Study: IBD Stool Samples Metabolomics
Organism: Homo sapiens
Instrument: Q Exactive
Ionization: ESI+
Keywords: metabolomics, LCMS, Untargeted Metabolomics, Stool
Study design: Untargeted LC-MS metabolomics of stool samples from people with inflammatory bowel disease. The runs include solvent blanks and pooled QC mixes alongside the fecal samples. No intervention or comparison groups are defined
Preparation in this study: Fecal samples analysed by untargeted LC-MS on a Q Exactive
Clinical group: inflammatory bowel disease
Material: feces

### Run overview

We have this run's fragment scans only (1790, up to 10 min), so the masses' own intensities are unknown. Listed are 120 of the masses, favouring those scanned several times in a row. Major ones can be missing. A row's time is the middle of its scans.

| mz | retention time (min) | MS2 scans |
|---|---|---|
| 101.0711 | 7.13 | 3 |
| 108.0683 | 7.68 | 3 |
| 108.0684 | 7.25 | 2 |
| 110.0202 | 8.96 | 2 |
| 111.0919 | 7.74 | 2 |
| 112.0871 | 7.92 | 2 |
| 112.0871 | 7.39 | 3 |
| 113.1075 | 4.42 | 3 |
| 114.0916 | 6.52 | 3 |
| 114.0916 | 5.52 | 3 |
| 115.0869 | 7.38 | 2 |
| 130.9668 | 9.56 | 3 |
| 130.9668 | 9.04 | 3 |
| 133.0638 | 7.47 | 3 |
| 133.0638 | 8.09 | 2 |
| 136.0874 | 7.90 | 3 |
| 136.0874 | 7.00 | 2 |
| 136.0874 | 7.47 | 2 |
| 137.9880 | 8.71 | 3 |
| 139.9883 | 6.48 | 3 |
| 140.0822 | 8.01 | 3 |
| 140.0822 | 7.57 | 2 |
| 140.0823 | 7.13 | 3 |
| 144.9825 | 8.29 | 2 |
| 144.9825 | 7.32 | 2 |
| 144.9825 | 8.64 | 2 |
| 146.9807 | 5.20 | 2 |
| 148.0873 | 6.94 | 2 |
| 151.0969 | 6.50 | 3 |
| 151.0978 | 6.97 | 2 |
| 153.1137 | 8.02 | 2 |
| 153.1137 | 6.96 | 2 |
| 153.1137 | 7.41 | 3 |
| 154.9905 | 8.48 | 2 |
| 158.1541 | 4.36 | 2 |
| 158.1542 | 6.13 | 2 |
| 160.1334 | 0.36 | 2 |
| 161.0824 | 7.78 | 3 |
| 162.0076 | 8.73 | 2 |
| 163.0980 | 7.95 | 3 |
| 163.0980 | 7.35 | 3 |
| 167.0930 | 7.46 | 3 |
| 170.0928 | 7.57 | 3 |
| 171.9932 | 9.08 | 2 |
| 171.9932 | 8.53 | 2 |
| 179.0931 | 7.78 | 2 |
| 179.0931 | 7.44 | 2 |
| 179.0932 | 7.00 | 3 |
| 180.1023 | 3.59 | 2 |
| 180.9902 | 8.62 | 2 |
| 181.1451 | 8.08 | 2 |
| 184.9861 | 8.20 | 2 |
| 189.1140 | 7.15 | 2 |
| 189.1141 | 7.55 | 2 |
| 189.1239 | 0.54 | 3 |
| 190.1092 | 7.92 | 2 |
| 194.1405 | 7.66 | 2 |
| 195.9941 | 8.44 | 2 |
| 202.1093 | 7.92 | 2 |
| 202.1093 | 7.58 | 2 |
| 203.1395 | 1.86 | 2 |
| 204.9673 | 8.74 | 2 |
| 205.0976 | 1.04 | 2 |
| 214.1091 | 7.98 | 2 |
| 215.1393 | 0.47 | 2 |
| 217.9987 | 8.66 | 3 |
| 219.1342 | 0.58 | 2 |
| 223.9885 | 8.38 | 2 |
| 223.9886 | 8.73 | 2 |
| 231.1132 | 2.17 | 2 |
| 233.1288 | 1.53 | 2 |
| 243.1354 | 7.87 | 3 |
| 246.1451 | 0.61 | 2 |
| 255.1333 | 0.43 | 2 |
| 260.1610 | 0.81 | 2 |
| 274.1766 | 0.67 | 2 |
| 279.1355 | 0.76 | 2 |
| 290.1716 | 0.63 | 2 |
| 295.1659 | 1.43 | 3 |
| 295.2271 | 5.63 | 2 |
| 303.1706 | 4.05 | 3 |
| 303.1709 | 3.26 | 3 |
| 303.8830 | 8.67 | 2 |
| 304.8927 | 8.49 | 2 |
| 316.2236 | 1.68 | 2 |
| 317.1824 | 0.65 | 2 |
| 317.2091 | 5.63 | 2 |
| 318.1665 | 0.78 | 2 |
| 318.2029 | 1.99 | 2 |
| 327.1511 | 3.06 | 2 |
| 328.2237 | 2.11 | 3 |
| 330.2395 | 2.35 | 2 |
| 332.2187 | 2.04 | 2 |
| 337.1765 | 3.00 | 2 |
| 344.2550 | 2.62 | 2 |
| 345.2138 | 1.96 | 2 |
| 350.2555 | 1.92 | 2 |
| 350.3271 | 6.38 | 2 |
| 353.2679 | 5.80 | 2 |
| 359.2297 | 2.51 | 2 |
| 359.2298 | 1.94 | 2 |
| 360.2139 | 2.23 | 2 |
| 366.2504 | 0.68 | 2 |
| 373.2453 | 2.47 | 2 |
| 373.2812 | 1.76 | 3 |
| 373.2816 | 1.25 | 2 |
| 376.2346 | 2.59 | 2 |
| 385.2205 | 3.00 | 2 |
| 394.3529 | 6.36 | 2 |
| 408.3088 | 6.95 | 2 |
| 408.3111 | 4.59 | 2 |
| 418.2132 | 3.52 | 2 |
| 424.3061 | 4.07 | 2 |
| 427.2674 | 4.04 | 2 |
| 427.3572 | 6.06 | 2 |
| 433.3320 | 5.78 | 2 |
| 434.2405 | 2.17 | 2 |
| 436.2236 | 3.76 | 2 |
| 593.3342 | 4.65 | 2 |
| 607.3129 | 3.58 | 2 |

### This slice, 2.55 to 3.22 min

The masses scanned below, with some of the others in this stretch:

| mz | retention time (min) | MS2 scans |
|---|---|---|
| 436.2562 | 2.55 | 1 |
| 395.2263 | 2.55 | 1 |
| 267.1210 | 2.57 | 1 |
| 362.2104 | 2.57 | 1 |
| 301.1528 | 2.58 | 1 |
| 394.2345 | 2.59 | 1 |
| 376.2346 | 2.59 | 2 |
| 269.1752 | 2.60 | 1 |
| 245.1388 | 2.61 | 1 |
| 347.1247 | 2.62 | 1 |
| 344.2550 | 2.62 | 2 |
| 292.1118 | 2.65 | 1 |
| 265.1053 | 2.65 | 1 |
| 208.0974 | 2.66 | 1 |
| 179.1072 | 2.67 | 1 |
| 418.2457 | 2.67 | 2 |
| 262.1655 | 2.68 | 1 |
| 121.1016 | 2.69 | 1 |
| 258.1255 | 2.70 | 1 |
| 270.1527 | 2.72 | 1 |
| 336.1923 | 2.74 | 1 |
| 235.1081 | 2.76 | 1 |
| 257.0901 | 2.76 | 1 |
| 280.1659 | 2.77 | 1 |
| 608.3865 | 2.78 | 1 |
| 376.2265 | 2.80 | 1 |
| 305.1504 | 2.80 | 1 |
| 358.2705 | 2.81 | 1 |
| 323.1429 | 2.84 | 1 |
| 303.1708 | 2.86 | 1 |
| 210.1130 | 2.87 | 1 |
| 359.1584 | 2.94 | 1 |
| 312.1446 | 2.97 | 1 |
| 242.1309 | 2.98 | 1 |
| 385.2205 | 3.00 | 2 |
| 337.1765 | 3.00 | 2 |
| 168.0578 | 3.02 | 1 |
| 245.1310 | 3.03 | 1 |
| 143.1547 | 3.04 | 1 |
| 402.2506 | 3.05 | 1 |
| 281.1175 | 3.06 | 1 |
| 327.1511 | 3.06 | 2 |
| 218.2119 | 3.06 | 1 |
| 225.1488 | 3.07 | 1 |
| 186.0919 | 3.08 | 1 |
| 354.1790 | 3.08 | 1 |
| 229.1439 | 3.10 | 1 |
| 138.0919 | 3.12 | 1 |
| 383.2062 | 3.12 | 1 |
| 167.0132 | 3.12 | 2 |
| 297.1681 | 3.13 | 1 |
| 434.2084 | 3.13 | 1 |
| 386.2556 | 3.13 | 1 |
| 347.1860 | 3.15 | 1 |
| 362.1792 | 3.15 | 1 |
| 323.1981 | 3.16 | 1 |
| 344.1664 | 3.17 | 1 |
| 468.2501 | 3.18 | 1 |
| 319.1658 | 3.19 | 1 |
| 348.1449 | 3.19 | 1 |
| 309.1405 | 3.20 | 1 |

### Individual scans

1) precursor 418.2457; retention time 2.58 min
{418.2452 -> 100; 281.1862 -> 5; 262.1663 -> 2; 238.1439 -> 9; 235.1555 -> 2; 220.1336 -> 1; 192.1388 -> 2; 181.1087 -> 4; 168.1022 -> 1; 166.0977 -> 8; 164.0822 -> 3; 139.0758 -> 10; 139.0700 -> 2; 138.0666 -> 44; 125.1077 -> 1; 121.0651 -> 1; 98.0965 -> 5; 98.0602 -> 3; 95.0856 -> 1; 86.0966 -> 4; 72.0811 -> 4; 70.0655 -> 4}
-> Ion C21H32N5O4+, likely [M+H]+ of C21H31N5O4; structure open. (p = 0.99). Likely class: Diazinanes.
Possible structures for C21H31N5O4 [M+H]+ (probability):
  O=C1CC2(CCCC2)C(O)C(=O)N1CCCCN1CCN(c2ncc(O)cn2)CC1 (39%)
  O=C1CC2(CCCC2)C(C(=O)NCCCCN2CCN(c3ncc(O)cn3)CC2)O1 (in silico) (7%)
  not listed (54%)
Peak formulas, by exact mass:
  418.2452 precursor
  281.1862 C15H25N2O3+
  238.1439 C13H20NO3+
  235.1555 C12H19N4O+
  181.1087 C8H13N4O+
  166.0977 C8H12N3O+
  164.0822 C8H10N3O+
  139.0758 C8H11O2+
  138.0666 C6H8N3O+
  98.0965 C6H12N+
  98.0602 C5H8NO+
  86.0966 C5H12N+
  72.0811 C4H10N+
  70.0655 C4H8N+

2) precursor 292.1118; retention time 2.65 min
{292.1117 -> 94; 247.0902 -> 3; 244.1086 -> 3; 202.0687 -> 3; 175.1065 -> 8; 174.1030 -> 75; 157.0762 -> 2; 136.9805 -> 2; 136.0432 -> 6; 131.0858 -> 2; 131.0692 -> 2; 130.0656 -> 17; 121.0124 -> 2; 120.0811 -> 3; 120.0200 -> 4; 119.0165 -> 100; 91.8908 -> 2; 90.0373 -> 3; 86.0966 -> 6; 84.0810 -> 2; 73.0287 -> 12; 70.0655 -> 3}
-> Ion C14H18N3O2S+, likely [M+H]+ of C14H17N3O2S; structure open. (p = 0.72).
Peak formulas, by exact mass:
  292.1117 precursor
  174.1030 C10H12N3+
  136.0432 C4H10NO2S+
  130.0656 C9H8N+
  119.0165 C4H7O2S+
  86.0966 C5H12N+
  73.0287 C3H5O2+

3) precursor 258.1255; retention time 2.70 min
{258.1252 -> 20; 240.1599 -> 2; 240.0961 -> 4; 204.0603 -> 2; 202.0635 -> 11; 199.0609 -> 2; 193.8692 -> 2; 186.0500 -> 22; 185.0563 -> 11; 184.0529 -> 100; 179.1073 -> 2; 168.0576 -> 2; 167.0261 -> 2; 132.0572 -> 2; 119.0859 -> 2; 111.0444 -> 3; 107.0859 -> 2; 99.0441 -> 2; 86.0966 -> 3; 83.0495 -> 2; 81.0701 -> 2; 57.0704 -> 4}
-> Ion C13H21ClNO2+, likely [M+H]+ of C13H20ClNO2; structure open. (p = 0.96).
Possible structures for C13H20ClNO2 [M+H]+ (probability):
  CC(NC(C)(C)C)C(O)c1ccc(O)c(Cl)c1 (45%)
  not listed (55%)
Peak formulas, by exact mass:
  258.1252 precursor
  202.0635 C9H13ClNO2+ loss of C4H8
  184.0529 C9H11ClNO+ loss of C4H10O
  57.0704 C4H9+

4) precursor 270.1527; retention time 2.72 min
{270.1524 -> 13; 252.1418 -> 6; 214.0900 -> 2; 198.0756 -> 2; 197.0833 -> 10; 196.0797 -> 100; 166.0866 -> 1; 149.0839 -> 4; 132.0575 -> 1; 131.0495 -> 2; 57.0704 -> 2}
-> Ion C14H24NO2S+, likely [M+H]+ of C14H23NO2S; structure open. (p = 1.00).
Possible structures for C14H23NO2S [M+H]+ (probability):
  CSc1cc(C(O)C(C)NC(C)(C)C)ccc1O (in silico) (13%)
  not listed (87%)
Peak formulas, by exact mass:
  270.1524 precursor
  252.1418 C14H22NOS+ loss of H2O
  196.0797 C10H14NOS+ loss of C4H10O

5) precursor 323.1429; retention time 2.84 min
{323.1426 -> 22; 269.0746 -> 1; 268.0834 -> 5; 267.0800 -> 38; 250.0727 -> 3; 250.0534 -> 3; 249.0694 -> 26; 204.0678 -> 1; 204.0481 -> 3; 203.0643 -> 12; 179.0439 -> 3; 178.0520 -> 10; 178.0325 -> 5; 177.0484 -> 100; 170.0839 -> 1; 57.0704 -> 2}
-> Ion C16H23N2O3S+, likely [M+H]+ of C16H22N2O3S; structure open. (p = 0.76).
Peak formulas, by exact mass:
  323.1426 precursor
  267.0800 C12H15N2O3S+ loss of C4H8
  249.0694 C12H13N2O2S+ loss of C4H10O
  203.0643 C11H11N2S+
  178.0325 C9H8NOS+
  177.0484 C9H9N2S+

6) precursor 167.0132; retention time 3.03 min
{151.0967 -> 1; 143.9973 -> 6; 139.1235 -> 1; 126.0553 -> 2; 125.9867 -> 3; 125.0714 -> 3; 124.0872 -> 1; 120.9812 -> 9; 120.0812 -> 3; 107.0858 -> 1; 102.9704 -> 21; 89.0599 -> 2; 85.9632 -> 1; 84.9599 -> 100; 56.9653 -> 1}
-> Likely inorganic or metal-containing ion. (p = 0.80)

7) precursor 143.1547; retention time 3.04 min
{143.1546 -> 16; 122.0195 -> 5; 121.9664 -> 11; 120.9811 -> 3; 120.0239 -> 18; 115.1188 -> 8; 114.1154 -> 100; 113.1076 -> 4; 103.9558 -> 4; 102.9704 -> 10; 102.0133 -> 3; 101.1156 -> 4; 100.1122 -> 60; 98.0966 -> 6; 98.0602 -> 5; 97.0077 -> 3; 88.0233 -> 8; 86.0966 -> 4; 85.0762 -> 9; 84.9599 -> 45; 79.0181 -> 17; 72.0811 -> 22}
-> Ion C8H19N2+, likely [M+H]+ of C8H18N2; structure open. (p = 0.74).
Peak formulas, by exact mass:
  143.1546 precursor
  113.1076 C6H13N2+ loss of C2H6
  100.1122 C6H14N+ loss of C2H5N
  98.0966 C6H12N+ loss of C2H7N
  85.0762 C4H9N2+ loss of C4H10
  72.0811 C4H10N+ loss of C4H9N

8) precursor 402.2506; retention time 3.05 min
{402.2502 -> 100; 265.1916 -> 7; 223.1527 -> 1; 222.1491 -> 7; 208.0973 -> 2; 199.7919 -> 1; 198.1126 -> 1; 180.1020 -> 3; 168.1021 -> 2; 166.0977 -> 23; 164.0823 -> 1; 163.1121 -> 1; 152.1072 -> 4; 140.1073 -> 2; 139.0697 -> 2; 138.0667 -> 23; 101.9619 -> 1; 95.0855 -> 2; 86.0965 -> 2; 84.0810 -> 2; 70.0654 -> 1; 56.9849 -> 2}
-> Tentatively O=C1CC2(CCCC2)CC(=O)N1CCCCN1CCN(c2ncc(O)cn2)CC1 (C21H31N5O3, [M+H]+). (p = 0.70). Likely class: Diazinanes.
Possible structures for C21H31N5O3 [M+H]+ (probability):
  O=C1CC2(CCCC2)CC(=O)N1CCCCN1CCN(c2ncc(O)cn2)CC1 (70%)
  not listed (30%)
Peak formulas, by exact mass:
  402.2502 precursor
  265.1916 C15H25N2O2+
  222.1491 C13H20NO2+
  208.0973 C11H14NO3+
  198.1126 C10H16NO3+
  180.1020 C10H14NO2+
  166.0977 C8H12N3O+
  164.0823 C8H10N3O+
  163.1121 C11H15O+
  152.1072 C9H14NO+
  140.1073 C8H14NO+
  138.0667 C6H8N3O+
  95.0855 C7H11+
  86.0965 C5H12N+
  84.0810 C5H10N+
  70.0654 C4H8N+

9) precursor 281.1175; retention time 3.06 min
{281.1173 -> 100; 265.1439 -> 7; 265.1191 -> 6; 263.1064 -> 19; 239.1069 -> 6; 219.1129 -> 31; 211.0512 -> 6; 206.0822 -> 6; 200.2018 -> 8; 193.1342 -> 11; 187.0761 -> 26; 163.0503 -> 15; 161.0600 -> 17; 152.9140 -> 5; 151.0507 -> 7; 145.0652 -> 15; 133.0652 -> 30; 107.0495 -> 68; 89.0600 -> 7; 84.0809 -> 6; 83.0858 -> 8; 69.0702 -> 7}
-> Ion C18H17O3+, likely [M+H]+ of C18H16O3; structure open. (p = 0.80).
Possible structures for C18H16O3 [M+H]+ (probability):
  CC1c2cc(C=CC=O)ccc2OC1c1ccc(O)cc1 (7%)
  Oc1ccc(C2Oc3ccc(O)cc3C3=CCCC32)cc1 (7%)
  O=CC(=Cc1ccc(O)cc1)CC=Cc1ccc(O)cc1 (7%)
  not listed (79%)
Peak formulas, by exact mass:
  281.1173 precursor
  263.1064 C18H15O2+ loss of H2O
  239.1069 C16H15O2+ loss of C2H2O
  187.0761 C12H11O2+ loss of C6H6O
  161.0600 C10H9O2+
  145.0652 C10H9O+
  133.0652 C9H9O+
  107.0495 C7H7O+
  83.0858 C6H11+
  69.0702 C5H9+

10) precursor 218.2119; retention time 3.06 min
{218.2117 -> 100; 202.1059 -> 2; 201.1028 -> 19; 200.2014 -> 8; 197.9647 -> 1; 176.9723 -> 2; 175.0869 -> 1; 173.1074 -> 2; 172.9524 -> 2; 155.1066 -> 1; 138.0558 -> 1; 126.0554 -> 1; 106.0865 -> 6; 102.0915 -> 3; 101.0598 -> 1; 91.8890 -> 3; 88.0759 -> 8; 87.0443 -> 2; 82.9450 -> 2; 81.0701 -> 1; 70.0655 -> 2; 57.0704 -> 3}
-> Ion formula C12H28NO2+; adduct and structure open. (p = 1.00). Likely class: Fatty Acyls.
Peak formulas, by exact mass:
  218.2117 precursor
  200.2014 C12H26NO+ loss of H2O
  101.0598 C5H9O2+
  87.0443 C4H7O2+
  81.0701 C6H9+
  57.0704 C4H9+

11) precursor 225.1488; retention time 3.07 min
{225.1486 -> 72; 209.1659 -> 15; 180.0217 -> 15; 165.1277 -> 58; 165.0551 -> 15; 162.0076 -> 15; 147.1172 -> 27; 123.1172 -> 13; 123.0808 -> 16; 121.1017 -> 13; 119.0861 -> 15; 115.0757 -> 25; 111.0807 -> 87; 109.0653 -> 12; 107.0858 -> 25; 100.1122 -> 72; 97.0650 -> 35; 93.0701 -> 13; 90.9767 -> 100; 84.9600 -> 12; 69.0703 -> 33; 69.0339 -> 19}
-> Ion C13H21O3+, likely [M+H]+ of C13H20O3; structure open. (p = 0.89).
Peak formulas, by exact mass:
  225.1486 precursor
  165.1277 C11H17O+ loss of C2H4O2
  147.1172 C11H15+ loss of C2H6O3
  123.1172 C9H15+
  123.0808 C8H11O+
  121.1017 C9H13+
  119.0861 C9H11+
  115.0757 C6H11O2+
  111.0807 C7H11O+
  109.0653 C7H9O+
  107.0858 C8H11+
  97.0650 C6H9O+
  93.0701 C7H9+
  69.0703 C5H9+
  69.0339 C4H5O+

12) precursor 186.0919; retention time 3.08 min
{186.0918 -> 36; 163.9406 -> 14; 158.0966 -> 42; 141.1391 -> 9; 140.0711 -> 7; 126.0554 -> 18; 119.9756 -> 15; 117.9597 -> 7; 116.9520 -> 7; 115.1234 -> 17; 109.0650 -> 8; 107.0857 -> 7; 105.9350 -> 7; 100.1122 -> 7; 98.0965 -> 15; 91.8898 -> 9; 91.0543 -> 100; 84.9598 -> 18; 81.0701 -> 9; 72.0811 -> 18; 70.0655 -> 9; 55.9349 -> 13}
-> Ion formula C12H12NO+; adduct and structure open. May be an in-source fragment. (p = 0.97).
Peak formulas, by exact mass:
  186.0918 precursor
  158.0966 C11H12N+ loss of CO
  109.0650 C7H9O+ loss of C5H3N
  91.0543 C7H7+ loss of C5H5NO
  81.0701 C6H9+
  70.0655 C4H8N+

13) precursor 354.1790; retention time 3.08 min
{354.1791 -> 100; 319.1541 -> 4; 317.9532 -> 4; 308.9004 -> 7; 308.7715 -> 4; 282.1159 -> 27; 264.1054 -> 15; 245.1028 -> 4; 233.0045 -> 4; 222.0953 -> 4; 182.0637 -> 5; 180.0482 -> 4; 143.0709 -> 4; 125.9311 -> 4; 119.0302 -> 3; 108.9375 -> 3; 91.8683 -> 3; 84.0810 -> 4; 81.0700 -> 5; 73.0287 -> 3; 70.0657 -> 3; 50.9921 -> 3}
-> Ion formula C18H25N3NaO3+; adduct and structure open. This ion alone may not settle the call.

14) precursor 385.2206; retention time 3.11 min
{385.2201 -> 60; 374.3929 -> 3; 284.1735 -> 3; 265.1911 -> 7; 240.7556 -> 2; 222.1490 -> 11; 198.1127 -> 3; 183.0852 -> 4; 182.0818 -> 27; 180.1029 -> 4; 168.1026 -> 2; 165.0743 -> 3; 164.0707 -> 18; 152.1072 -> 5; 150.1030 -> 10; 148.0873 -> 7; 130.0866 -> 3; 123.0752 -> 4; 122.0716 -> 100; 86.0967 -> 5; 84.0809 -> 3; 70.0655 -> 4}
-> Best ion formula, uncertain: C18H34NaO7+. This ion alone may not settle the call.

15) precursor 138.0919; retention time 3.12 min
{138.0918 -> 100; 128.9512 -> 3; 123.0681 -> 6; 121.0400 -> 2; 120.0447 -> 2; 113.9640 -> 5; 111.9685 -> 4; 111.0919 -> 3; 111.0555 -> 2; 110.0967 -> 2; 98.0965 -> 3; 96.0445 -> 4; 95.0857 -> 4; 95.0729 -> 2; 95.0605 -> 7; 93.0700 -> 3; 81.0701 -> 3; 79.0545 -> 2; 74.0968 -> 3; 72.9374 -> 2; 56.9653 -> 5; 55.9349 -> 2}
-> Best ion formula, uncertain: C8H12NO+. May be an in-source fragment.

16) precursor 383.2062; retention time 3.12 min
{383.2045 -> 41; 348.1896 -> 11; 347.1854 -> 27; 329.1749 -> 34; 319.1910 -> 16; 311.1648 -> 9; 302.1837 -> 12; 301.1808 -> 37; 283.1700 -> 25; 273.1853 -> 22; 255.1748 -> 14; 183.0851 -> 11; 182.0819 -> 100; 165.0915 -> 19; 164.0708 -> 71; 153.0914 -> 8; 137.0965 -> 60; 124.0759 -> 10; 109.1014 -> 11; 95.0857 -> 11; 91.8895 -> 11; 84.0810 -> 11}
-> Precursor loses 2 H2O to 347.1854, 3 H2O to 329.1749, CH2O2 + H2O to 319.1910. Fragments with one fitting formula: 165.0915 C10H13O2+, 153.0914 C9H13O2+, 137.0965 C9H13O+, 124.0759 C7H10NO+, 109.1014 C8H13+, 95.0857 C7H11+, 84.0810 C5H10N+.

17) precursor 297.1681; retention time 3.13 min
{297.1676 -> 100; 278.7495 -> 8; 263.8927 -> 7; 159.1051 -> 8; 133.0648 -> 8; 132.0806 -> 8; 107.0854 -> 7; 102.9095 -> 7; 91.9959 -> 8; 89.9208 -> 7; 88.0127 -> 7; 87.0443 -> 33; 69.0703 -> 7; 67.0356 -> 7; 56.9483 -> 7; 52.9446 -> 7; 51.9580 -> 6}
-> Best ion formula, uncertain: C14H26NaO5+. This ion alone may not settle the call.

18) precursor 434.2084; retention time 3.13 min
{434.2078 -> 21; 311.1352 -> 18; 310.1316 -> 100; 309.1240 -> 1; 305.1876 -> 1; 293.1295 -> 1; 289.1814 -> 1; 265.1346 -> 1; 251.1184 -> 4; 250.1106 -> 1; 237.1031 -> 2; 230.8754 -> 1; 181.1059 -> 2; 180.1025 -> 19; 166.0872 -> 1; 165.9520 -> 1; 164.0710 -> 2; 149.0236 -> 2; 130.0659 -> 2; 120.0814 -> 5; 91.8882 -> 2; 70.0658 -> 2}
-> Ranked ion formulas (unconfirmed): C25H28N3O4+, score 0.16.

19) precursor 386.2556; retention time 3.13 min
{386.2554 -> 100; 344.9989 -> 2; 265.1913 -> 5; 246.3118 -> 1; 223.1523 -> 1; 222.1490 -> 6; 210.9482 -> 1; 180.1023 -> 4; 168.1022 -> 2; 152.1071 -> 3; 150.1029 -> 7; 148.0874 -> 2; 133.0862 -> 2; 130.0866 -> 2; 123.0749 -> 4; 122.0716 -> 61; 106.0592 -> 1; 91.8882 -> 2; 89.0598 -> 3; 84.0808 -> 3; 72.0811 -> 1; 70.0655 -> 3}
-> Tentative: buspirone (C21H31N5O2, [M+H]+), O=C1CC2(CCCC2)CC(=O)N1CCCCN1CCN(c2ncccn2)CC1, or a close isomer.
Peak formulas, by exact mass:
  386.2554 precursor
  265.1913 C15H25N2O2+
  222.1490 C13H20NO2+
  180.1023 C10H14NO2+
  152.1071 C9H14NO+
  150.1029 C8H12N3+
  148.0874 C8H10N3+
  122.0716 C6H8N3+

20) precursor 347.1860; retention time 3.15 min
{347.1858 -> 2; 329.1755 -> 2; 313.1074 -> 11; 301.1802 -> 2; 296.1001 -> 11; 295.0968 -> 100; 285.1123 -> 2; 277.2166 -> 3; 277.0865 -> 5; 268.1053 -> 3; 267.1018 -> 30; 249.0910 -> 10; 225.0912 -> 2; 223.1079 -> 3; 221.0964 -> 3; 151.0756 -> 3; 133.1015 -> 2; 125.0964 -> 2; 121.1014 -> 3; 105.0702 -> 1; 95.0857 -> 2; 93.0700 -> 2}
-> Ion formula C20H27O5+; adduct and structure open. This scan alone may not settle the call. Much of the strong signal is not assigned to this ion.

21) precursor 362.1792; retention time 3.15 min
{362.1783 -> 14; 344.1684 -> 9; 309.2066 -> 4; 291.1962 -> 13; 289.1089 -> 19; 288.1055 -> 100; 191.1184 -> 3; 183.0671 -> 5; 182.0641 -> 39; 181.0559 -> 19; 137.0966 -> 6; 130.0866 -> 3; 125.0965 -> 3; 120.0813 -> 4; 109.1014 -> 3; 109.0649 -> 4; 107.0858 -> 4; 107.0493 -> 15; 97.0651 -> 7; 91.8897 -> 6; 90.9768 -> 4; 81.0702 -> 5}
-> Ion C20H28NO3S+, likely [M+H]+ of C20H27NO3S; structure open. (p = 0.79).
Peak formulas, by exact mass:
  362.1783 precursor
  344.1684 C20H26NO2S+ loss of H2O
  291.1962 C18H27O3+ loss of C2HNS
  288.1055 C16H18NO2S+ loss of C4H10O
  182.0641 C9H12NOS+
  181.0559 C9H11NOS+•
  137.0966 C9H13O+
  120.0813 C8H10N+
  109.0649 C7H9O+
  107.0858 C8H11+
  107.0493 C7H7O+
  97.0651 C6H9O+
  81.0702 C6H9+

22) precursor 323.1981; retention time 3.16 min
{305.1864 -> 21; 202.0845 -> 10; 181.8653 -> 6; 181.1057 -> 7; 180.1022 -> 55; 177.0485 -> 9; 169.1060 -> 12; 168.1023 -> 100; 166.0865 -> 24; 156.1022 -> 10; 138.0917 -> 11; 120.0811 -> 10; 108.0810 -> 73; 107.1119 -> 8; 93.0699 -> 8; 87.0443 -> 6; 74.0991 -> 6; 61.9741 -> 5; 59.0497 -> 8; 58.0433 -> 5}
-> Best ion formula, uncertain: C17H27N2O4+. (p = 0.64).
Peak formulas, by exact mass:
  305.1864 C17H25N2O3+ loss of H2O
  180.1022 C10H14NO2+
  168.1023 C9H14NO2+
  166.0865 C9H12NO2+
  156.1022 C8H14NO2+
  138.0917 C8H12NO+
  120.0811 C8H10N+
  108.0810 C7H10N+
  93.0699 C7H9+
  87.0443 C4H7O2+
  59.0497 C3H7O+

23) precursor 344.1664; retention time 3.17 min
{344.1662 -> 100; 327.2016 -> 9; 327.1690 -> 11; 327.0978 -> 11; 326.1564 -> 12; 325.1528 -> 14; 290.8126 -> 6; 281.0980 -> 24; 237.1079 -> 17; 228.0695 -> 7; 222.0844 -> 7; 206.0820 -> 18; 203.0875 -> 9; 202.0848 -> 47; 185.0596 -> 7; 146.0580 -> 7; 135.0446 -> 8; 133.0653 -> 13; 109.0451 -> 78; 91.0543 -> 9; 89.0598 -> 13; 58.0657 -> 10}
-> Ion C20H23FNO3+, likely [M+H]+ of C20H22FNO3; structure open. (p = 0.80).
Possible structures for C20H22FNO3 [M+H]+ (probability):
  CN(C)CCCC1(c2ccc(F)cc2)OCc2cc(C(=O)O)ccc21 (21%)
  N-Methylparoxetine, CN1CCC(c2ccc(F)cc2)C(COc2ccc3c(c2)OCO3)C1 (10%)
  not listed (69%)
Peak formulas, by exact mass:
  344.1662 precursor
  326.1564 C20H21FNO2+ loss of H2O
  281.0980 C18H14FO2+
  237.1079 C17H14F+
  206.0820 C11H12NO3+
  185.0596 C12H9O2+
  109.0451 C7H6F+
  91.0543 C7H7+
  58.0657 C3H8N+

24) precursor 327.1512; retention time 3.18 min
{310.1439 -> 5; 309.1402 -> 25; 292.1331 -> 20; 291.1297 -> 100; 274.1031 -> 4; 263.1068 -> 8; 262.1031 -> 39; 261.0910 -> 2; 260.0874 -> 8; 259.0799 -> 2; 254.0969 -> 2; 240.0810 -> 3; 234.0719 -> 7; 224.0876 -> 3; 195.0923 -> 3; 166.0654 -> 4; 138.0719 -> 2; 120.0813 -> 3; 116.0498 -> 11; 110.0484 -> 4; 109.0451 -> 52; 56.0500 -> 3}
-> Tentatively N#Cc1ccc2c(c1)COC2(CCCNCO)c1ccc(F)cc1 or a related isomer (C19H19FN2O2, [M+H]+). (p = 0.51). Likely class: Benzene and substituted derivatives.
Possible structures for C19H19FN2O2 [M+H]+ (probability):
  N#Cc1ccc2c(c1)COC2(CCCNCO)c1ccc(F)cc1 (32%)
  CN(O)CCCC1(c2ccc(F)cc2)OCc2cc(C#N)ccc21 (in silico) (6%)
  not listed (62%)
Peak formulas, by exact mass:
  309.1402 C19H18FN2O+ loss of H2O
  291.1297 C19H16FN2+ loss of 2 H2O
  274.1031 C19H13FN+ loss of 2 H2O + NH3
  262.1031 C18H13FN+
  260.0874 C18H11FN+
  234.0719 C16H9FN+
  116.0498 C8H6N+
  109.0451 C7H6F+

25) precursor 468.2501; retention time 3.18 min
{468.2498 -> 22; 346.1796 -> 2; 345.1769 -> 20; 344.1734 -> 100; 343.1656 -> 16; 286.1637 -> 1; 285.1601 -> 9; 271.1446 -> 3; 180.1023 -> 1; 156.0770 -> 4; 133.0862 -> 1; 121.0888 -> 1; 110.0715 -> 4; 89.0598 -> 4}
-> Best ion formula, uncertain: C26H34N3O5+. This scan alone may not settle the call. (p = 0.76).
Peak formulas, by exact mass:
  468.2498 precursor
  344.1734 C19H24N2O4+•
  343.1656 C19H23N2O4+
  285.1601 C17H21N2O2+
  156.0770 C6H10N3O2+
  110.0715 C5H8N3+

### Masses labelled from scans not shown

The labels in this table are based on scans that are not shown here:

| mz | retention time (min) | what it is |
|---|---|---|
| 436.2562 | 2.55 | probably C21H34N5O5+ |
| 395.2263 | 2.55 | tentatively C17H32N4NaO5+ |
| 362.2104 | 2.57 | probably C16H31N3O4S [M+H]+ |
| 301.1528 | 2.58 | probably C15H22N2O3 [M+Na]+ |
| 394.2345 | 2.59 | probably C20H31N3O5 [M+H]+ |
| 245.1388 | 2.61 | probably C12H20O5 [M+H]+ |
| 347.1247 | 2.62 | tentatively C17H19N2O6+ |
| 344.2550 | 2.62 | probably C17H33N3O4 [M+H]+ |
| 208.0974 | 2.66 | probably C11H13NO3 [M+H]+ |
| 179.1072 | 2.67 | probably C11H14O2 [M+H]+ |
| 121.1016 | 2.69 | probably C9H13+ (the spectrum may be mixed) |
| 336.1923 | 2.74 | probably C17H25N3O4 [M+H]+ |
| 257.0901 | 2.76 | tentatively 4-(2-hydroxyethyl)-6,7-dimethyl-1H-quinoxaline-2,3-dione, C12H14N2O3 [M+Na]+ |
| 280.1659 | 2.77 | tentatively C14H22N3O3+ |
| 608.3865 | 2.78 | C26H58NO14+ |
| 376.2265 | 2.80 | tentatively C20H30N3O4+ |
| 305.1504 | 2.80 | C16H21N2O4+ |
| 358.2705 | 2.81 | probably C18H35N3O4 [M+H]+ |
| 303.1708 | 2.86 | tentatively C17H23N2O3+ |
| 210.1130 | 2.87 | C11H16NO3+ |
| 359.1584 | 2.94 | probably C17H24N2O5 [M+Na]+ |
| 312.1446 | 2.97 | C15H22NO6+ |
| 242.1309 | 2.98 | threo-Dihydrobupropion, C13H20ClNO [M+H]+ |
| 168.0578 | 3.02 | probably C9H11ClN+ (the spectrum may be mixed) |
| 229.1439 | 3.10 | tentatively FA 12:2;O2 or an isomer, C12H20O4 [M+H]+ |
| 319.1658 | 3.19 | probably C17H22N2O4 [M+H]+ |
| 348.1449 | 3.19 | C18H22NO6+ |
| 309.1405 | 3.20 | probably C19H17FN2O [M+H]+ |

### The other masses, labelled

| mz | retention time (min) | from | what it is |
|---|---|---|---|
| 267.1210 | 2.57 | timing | probably [M+Na]+ of the molecule that gives 245.1388 (C12H20O5) |
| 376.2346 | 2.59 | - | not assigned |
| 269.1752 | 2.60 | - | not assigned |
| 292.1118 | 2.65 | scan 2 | probably C14H17N3O2S [M+H]+ |
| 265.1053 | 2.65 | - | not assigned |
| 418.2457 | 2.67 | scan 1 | probably C21H31N5O4 [M+H]+ |
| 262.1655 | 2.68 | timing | probably [M+NH4]+ of the molecule that gives 245.1388 (C12H20O5) |
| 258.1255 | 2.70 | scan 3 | probably C13H20ClNO2 [M+H]+ |
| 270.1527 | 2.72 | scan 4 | probably C14H23NO2S [M+H]+ |
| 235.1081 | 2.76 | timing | probably [M+H]+ of the molecule that gives 257.0901 (C12H14N2O3) |
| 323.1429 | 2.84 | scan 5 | probably C16H22N2O3S [M+H]+ |
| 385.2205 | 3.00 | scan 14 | tentatively C18H34NaO7+ |
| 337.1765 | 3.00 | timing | probably [M+H]+ of the molecule that gives 359.1584 (C17H24N2O5) |
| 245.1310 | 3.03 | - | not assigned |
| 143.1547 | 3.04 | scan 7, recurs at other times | probably C8H18N2 [M+H]+ (perhaps background, or a peak's tail) |
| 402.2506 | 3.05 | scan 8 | tentatively O=C1CC2(CCCC2)CC(=O)N1CCCCN1CCN(c2ncc(O)cn2)CC1, C21H31N5O3 [M+H]+ |
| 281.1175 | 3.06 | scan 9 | probably C18H16O3 [M+H]+ |
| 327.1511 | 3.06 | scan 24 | tentatively N#Cc1ccc2c(c1)COC2(CCCNCO)c1ccc(F)cc1 or an isomer, C19H19FN2O2 [M+H]+ |
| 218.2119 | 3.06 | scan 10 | C12H28NO2+ |
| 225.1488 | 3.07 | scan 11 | probably C13H20O3 [M+H]+ |
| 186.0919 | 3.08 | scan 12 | probably C12H12NO+ |
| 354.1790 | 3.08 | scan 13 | probably C18H25N3NaO3+ |
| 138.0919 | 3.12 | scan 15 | tentatively C8H12NO+ |
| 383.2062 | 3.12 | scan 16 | not assigned |
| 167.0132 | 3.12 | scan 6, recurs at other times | probably an inorganic or metal-containing ion (perhaps background, or a peak's tail) |
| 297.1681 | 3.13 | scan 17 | tentatively C14H26NaO5+ |
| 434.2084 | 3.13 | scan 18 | not assigned |
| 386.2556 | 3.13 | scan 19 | tentatively buspirone or an isomer, C21H31N5O2 [M+H]+ |
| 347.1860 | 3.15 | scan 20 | probably C20H27O5+ (the spectrum may be mixed) |
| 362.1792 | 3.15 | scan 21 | probably C20H27NO3S [M+H]+ |
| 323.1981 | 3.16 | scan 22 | tentatively C17H27N2O4+ |
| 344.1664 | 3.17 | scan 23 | probably C20H22FNO3 [M+H]+ |
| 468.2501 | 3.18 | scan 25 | tentatively C26H34N3O5+ |

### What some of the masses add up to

- At 2.61 min, 3 masses probably come from one molecule, C12H20O5: 245.1388 [M+H]+, 267.1210 [M+Na]+ and 262.1655 [M+NH4]+.
- At 2.76 min, 2 masses probably come from one molecule, tentatively 4-(2-hydroxyethyl)-6,7-dimethyl-1H-quinoxaline-2,3-dione (C12H14N2O3): 257.0901 [M+Na]+ and 235.1081 [M+H]+.
- At 2.94 min, 2 masses probably come from one molecule, C17H24N2O5: 359.1584 [M+Na]+ and 337.1765 [M+H]+.